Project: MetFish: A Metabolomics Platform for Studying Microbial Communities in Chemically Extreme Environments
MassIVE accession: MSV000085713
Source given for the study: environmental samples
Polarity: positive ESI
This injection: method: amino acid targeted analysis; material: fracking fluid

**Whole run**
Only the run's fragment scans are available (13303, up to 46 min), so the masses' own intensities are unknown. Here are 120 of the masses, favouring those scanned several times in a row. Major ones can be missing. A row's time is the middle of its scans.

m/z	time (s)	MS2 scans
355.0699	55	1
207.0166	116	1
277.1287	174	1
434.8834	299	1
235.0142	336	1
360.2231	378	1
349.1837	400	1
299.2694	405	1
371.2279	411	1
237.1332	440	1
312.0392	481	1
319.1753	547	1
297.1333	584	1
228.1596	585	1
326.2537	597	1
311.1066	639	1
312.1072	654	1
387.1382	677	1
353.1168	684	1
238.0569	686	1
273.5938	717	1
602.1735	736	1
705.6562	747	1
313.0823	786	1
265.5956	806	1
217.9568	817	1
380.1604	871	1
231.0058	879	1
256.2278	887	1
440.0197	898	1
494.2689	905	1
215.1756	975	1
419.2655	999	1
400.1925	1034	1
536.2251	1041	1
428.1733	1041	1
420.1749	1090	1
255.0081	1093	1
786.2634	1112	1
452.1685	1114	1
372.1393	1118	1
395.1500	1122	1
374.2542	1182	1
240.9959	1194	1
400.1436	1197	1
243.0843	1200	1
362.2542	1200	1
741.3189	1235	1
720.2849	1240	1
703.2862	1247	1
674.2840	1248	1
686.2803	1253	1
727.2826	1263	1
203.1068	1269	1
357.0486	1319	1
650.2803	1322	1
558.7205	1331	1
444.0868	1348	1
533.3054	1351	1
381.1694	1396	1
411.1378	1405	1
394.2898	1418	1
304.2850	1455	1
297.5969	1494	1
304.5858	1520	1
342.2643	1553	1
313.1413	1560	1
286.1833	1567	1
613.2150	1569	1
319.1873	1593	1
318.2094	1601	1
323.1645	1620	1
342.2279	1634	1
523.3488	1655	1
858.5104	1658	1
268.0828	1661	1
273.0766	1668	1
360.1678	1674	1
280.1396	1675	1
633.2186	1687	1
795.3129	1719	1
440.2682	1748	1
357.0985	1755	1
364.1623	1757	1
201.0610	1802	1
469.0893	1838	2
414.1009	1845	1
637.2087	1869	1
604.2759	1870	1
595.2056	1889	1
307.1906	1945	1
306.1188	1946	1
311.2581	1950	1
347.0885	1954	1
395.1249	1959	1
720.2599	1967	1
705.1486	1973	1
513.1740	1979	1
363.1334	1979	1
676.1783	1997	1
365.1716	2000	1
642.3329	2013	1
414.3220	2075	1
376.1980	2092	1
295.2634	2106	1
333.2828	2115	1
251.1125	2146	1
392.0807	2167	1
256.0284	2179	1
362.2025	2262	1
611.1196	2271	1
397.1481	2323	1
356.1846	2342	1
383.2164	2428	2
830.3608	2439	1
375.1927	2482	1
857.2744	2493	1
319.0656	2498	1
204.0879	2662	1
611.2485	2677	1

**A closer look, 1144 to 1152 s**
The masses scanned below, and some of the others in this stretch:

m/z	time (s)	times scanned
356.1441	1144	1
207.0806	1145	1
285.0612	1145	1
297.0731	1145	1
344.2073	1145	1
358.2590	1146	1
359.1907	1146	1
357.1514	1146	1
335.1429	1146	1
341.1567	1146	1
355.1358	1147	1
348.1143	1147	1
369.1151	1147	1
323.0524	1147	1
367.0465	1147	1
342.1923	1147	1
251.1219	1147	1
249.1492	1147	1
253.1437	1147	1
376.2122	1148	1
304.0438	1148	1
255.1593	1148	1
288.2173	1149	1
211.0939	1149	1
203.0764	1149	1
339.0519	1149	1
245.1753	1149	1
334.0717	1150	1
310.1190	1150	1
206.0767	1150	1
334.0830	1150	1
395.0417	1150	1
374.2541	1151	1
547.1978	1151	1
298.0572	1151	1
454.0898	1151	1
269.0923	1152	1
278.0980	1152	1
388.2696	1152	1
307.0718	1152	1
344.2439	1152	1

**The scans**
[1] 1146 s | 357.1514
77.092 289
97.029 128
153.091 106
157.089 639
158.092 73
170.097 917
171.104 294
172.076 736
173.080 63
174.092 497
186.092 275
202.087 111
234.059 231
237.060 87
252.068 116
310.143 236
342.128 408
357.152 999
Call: Fragments with one fitting formula: 97.029 C5H5O2+. No formula scored well. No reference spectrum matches.

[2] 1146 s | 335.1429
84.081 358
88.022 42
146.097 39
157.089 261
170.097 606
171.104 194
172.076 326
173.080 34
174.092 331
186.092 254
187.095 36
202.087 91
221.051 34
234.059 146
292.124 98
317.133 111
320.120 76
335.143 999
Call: Tentatively 1-[5-(dimethylamino)naphthalen-1-yl]sulfonylpiperidin-3-ol, CN(C)c1cccc2c(S(=O)(=O)N3CCCC(O)C3)cccc12 or a related isomer (C17H22N2O3S, [M+H]+). (p = 0.52). Class: Naphthalenes.
Chance of each structure for C17H22N2O3S [M+H]+:
- 1-[5-(dimethylamino)naphthalen-1-yl]sulfonylpiperidin-3-ol, CN(C)c1cccc2c(S(=O)(=O)N3CCCC(O)C3)cccc12: 41%
- 1-[5-(dimethylamino)naphthalen-1-yl]sulfonylpiperidin-4-ol, CN(C)c1cccc2c(S(=O)(=O)N3CCC(O)CC3)cccc12: 17%
- CN(C)c1cccc2c(S(=O)(=O)N3CCCC3CO)cccc12: 4%
- none of these: 38%
Peaks:
- 335.143 C17H23N2O3S+ (precursor)
- 320.120 C16H20N2O3S+•
- 317.133 C17H21N2O2S+ (H2O lost)
- 234.059 C12H12NO2S+
- 202.087 C12H12NO2+
- 186.092 C12H12NO+
- 172.076 C11H10NO+
- 157.089 C11H11N+•
- 146.097 C10H12N+
- 88.022 C3H6NS+
- 84.081 C5H10N+

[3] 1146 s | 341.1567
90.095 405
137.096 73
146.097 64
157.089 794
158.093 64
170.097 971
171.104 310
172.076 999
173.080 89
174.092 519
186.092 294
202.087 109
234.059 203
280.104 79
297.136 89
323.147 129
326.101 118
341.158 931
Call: Neutral losses: H2O to 323.147. Fragments with one fitting formula: 146.097 C10H12N+. No formula scored well. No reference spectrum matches.

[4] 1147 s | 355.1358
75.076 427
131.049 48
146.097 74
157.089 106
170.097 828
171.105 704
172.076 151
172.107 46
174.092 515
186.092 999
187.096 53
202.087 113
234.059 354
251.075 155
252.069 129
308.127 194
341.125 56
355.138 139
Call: Fragments with one fitting formula: 146.097 C10H12N+. No formula scored well. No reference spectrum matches.

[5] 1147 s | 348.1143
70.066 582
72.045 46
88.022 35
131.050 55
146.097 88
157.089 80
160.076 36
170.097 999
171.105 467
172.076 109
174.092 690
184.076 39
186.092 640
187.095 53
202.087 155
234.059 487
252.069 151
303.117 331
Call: Fragments with one fitting formula: 146.097 C10H12N+, 70.066 C4H8N+. Often a marker: 70.066 (proline immonium); isomers are possible. No formula scored well. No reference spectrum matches.

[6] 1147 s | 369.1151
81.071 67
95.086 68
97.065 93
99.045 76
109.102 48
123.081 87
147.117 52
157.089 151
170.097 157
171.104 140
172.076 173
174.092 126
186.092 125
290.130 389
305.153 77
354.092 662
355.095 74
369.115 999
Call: Fragments with one fitting formula: 147.117 C11H15+, 123.081 C8H11O+, 109.102 C8H13+, 99.045 C5H7O2+, 97.065 C6H9O+, 95.086 C7H11+, 81.071 C6H9+. Formula candidates: C13H25N2O6S2+, score 0.09. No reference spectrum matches.

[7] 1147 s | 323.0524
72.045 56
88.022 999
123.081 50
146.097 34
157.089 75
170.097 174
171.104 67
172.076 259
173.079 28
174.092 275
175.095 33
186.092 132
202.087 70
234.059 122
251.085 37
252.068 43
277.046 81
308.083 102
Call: Formula candidates: C14H15N2O3S2+, score 0.89. Top candidate: [M+H]+ of C14H14N2O3S2. Assuming C14H15N2O3S2+: assigned ions: 234.059 C12H12NO2S+, 202.087 C12H12NO2+, 186.092 C12H12NO+, 172.076 C11H10NO+, 123.081 C8H11O+, 88.022 C3H6NS+, 72.045 C3H6NO+. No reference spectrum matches.

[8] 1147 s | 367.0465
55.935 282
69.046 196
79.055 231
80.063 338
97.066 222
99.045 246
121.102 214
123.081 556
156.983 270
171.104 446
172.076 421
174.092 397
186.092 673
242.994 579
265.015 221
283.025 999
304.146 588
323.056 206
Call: Fragments with one fitting formula: 123.081 C8H11O+, 121.102 C9H13+, 99.045 C5H7O2+, 97.066 C6H9O+, 79.055 C6H7+, 69.046 C3H5N2+. No formula scored well. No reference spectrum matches.

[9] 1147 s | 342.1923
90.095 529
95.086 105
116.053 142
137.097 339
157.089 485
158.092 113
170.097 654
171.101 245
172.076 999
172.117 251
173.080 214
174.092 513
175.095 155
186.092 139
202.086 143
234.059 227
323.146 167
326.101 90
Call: Fragments with one fitting formula: 95.086 C7H11+. No formula scored well. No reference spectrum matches.

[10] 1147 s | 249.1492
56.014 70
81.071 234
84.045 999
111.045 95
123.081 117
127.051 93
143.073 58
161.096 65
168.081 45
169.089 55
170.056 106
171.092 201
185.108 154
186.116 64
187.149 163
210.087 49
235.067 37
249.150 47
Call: Best ion formula, uncertain: C15H21O3+. Much of the strong signal is not assigned to this ion.

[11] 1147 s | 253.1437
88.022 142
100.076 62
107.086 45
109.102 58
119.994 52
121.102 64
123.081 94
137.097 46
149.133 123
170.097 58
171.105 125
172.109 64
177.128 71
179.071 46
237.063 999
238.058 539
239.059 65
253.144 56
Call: Best ion formula, uncertain: C14H21O4+. The call may need more than this one scan.

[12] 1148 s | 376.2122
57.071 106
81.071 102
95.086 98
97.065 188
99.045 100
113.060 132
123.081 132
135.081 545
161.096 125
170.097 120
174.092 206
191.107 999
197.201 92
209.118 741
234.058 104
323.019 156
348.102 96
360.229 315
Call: Ion formula C21H30NO5+; adduct and structure open. (p = 1.00). Class: Benzene and substituted derivatives.
Peaks:
- 209.118 C12H17O3+
- 191.107 C12H15O2+
- 161.096 C11H13O+
- 135.081 C9H11O+
- 123.081 C8H11O+
- 113.060 C6H9O2+
- 99.045 C5H7O2+
- 97.065 C6H9O+
- 95.086 C7H11+
- 81.071 C6H9+
- 57.071 C4H9+

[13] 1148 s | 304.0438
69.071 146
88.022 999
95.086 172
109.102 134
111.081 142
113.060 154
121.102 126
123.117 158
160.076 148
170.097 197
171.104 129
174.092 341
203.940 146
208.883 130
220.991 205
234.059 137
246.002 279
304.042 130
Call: Likely formula C13H15NO2S2 ([M+Na]+, ion C13H15NNaO2S2+). This ion alone may not settle the call. (p = 0.71).
Peaks:
- 304.042 C13H15NNaO2S2+ (precursor)
- 246.002 C10H9NNaOS2+ (C3H6O lost)
- 234.059 C12H12NO2S+ (CH3NaS lost)
- 160.076 C10H10NO+
- 121.102 C9H13+
- 113.060 C6H9O2+
- 111.081 C7H11O+
- 109.102 C8H13+
- 95.086 C7H11+
- 88.022 C3H6NS+
- 69.071 C5H9+

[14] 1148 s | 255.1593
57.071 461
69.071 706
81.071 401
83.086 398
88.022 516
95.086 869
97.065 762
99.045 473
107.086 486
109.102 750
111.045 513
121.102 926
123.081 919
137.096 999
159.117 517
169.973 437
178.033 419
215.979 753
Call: Ion formula C14H23O4+; adduct and structure open. (p = 0.97).
Peaks:
- 159.117 C12H15+
- 137.096 C9H13O+
- 123.081 C8H11O+
- 121.102 C9H13+
- 111.045 C6H7O2+
- 109.102 C8H13+
- 107.086 C8H11+
- 99.045 C5H7O2+
- 97.065 C6H9O+
- 95.086 C7H11+
- 83.086 C6H11+
- 81.071 C6H9+
- 69.071 C5H9+
- 57.071 C4H9+

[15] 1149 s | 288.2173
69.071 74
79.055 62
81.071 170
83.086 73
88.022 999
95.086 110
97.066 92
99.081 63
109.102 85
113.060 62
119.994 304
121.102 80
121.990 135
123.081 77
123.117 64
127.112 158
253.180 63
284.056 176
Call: Likely formula C15H26O4 ([M+NH4]+, ion C15H30NO4+). Much of the strong signal is not assigned to this ion.

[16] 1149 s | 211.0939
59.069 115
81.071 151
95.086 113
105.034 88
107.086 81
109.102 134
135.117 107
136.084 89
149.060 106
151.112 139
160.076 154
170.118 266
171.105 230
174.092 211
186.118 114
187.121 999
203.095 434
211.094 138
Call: Best ion formula, uncertain: C9H16NaO4+. The call may need more than this one scan. Much of the strong signal is not assigned to this ion.

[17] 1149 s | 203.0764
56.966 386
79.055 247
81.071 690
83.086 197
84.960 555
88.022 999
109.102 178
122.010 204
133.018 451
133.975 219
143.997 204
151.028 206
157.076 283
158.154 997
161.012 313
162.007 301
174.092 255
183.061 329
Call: Fragments with one fitting formula: 83.086 C6H11+, 81.071 C6H9+, 79.055 C6H7+. No formula scored well. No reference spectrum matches.

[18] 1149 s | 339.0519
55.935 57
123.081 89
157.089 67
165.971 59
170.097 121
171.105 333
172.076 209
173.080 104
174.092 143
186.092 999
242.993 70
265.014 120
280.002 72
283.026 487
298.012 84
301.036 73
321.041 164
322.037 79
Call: Neutral losses: H2O to 321.041. Fragments with one fitting formula: 123.081 C8H11O+. No formula scored well. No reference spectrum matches.

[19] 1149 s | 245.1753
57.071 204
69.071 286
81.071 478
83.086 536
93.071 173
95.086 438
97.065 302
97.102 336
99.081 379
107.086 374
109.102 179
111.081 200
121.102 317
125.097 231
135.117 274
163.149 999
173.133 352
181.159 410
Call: Brassylic acid, C13H24O4, [M+H]+, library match (level 2). SMILES O=C(O)CCCCCCCCCCCC(=O)O Branching and double-bond position are not determined by this spectrum. (Fatty Acyls).
Peaks:
- 181.159 C12H21O+ (CH2O2 + H2O lost)
- 173.133 C13H17+
- 163.149 C12H19+
- 135.117 C10H15+
- 125.097 C8H13O+
- 121.102 C9H13+
- 111.081 C7H11O+
- 109.102 C8H13+
- 107.086 C8H11+
- 97.102 C7H13+
- 97.065 C6H9O+
- 95.086 C7H11+
- 93.071 C7H9+
- 83.086 C6H11+
- 81.071 C6H9+
- 69.071 C5H9+
- 57.071 C4H9+

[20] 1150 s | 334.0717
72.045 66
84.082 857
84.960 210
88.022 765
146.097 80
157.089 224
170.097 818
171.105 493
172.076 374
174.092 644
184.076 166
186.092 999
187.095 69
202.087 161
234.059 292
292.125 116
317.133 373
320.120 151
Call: Reads as calcium adduct ion (CaC12H21NO5Cl+). (p = 0.54)

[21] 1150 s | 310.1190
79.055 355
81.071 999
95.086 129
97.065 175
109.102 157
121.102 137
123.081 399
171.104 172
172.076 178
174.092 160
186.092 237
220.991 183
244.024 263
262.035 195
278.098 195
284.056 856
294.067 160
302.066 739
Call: Fragments with one fitting formula: 123.081 C8H11O+, 121.102 C9H13+, 109.102 C8H13+, 97.065 C6H9O+, 95.086 C7H11+, 81.071 C6H9+, 79.055 C6H7+. No formula scored well. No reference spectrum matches.

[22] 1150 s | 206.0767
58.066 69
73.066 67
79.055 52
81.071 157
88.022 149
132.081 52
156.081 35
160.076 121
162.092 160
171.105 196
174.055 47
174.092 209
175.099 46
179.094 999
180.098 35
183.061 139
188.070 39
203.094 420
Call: Fragments with one fitting formula: 132.081 C9H10N+, 79.055 C6H7+. No formula scored well. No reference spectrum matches.

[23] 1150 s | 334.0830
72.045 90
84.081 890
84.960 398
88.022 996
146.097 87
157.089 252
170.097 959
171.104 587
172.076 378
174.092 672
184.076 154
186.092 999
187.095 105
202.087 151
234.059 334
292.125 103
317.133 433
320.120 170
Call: Fragments with one fitting formula: 146.097 C10H12N+, 84.081 C5H10N+, 72.045 C3H6NO+. Often a marker: 84.081 (lysine or pipecolate immonium); isomers are possible. No formula scored well. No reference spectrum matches.

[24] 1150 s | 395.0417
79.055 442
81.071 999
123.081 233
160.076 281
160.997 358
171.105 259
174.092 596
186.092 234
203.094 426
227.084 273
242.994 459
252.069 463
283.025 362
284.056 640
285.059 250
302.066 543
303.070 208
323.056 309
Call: Fragments with one fitting formula: 123.081 C8H11O+, 81.071 C6H9+, 79.055 C6H7+. No formula scored well. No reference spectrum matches.

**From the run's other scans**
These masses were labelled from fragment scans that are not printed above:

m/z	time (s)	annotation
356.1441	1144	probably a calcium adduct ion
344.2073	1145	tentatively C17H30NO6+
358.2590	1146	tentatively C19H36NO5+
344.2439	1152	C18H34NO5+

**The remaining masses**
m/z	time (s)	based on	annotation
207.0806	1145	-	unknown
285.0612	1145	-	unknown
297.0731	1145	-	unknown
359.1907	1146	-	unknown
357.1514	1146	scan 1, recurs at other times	unknown (perhaps background, or a peak's tail)
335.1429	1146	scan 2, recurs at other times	tentatively 1-[5-(dimethylamino)naphthalen-1-yl]sulfonylpiperidin-3-ol or an isomer, C17H22N2O3S [M+H]+ (perhaps background, or a peak's tail)
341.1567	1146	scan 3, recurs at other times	unknown (perhaps background, or a peak's tail)
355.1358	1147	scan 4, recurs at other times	unknown (perhaps background, or a peak's tail)
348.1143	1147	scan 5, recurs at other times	unknown (perhaps background, or a peak's tail)
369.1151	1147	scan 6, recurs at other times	unknown (perhaps background, or a peak's tail)
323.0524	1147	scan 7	unknown
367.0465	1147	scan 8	unknown
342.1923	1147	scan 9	unknown
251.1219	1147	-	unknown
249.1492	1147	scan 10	tentatively C15H21O3+ (the spectrum may be mixed)
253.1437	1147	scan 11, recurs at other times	tentatively C14H21O4+ (perhaps background, or a peak's tail)
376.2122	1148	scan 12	C21H30NO5+
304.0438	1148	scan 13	probably C13H15NO2S2 [M+Na]+
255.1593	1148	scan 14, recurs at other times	C14H23O4+ (perhaps background, or a peak's tail)
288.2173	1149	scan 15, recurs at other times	probably C15H26O4 [M+NH4]+ (the spectrum may be mixed) (perhaps background, or a peak's tail)
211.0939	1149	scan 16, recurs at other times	tentatively C9H16NaO4+ (the spectrum may be mixed) (perhaps background, or a peak's tail)
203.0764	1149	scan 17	unknown
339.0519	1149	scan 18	unknown
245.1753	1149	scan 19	putatively Brassylic acid or an isomer, C13H24O4 [M+H]+, usually a lab contaminant
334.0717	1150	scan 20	probably a calcium adduct ion
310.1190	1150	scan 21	unknown
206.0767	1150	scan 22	unknown
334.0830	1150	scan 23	unknown
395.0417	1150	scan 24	unknown
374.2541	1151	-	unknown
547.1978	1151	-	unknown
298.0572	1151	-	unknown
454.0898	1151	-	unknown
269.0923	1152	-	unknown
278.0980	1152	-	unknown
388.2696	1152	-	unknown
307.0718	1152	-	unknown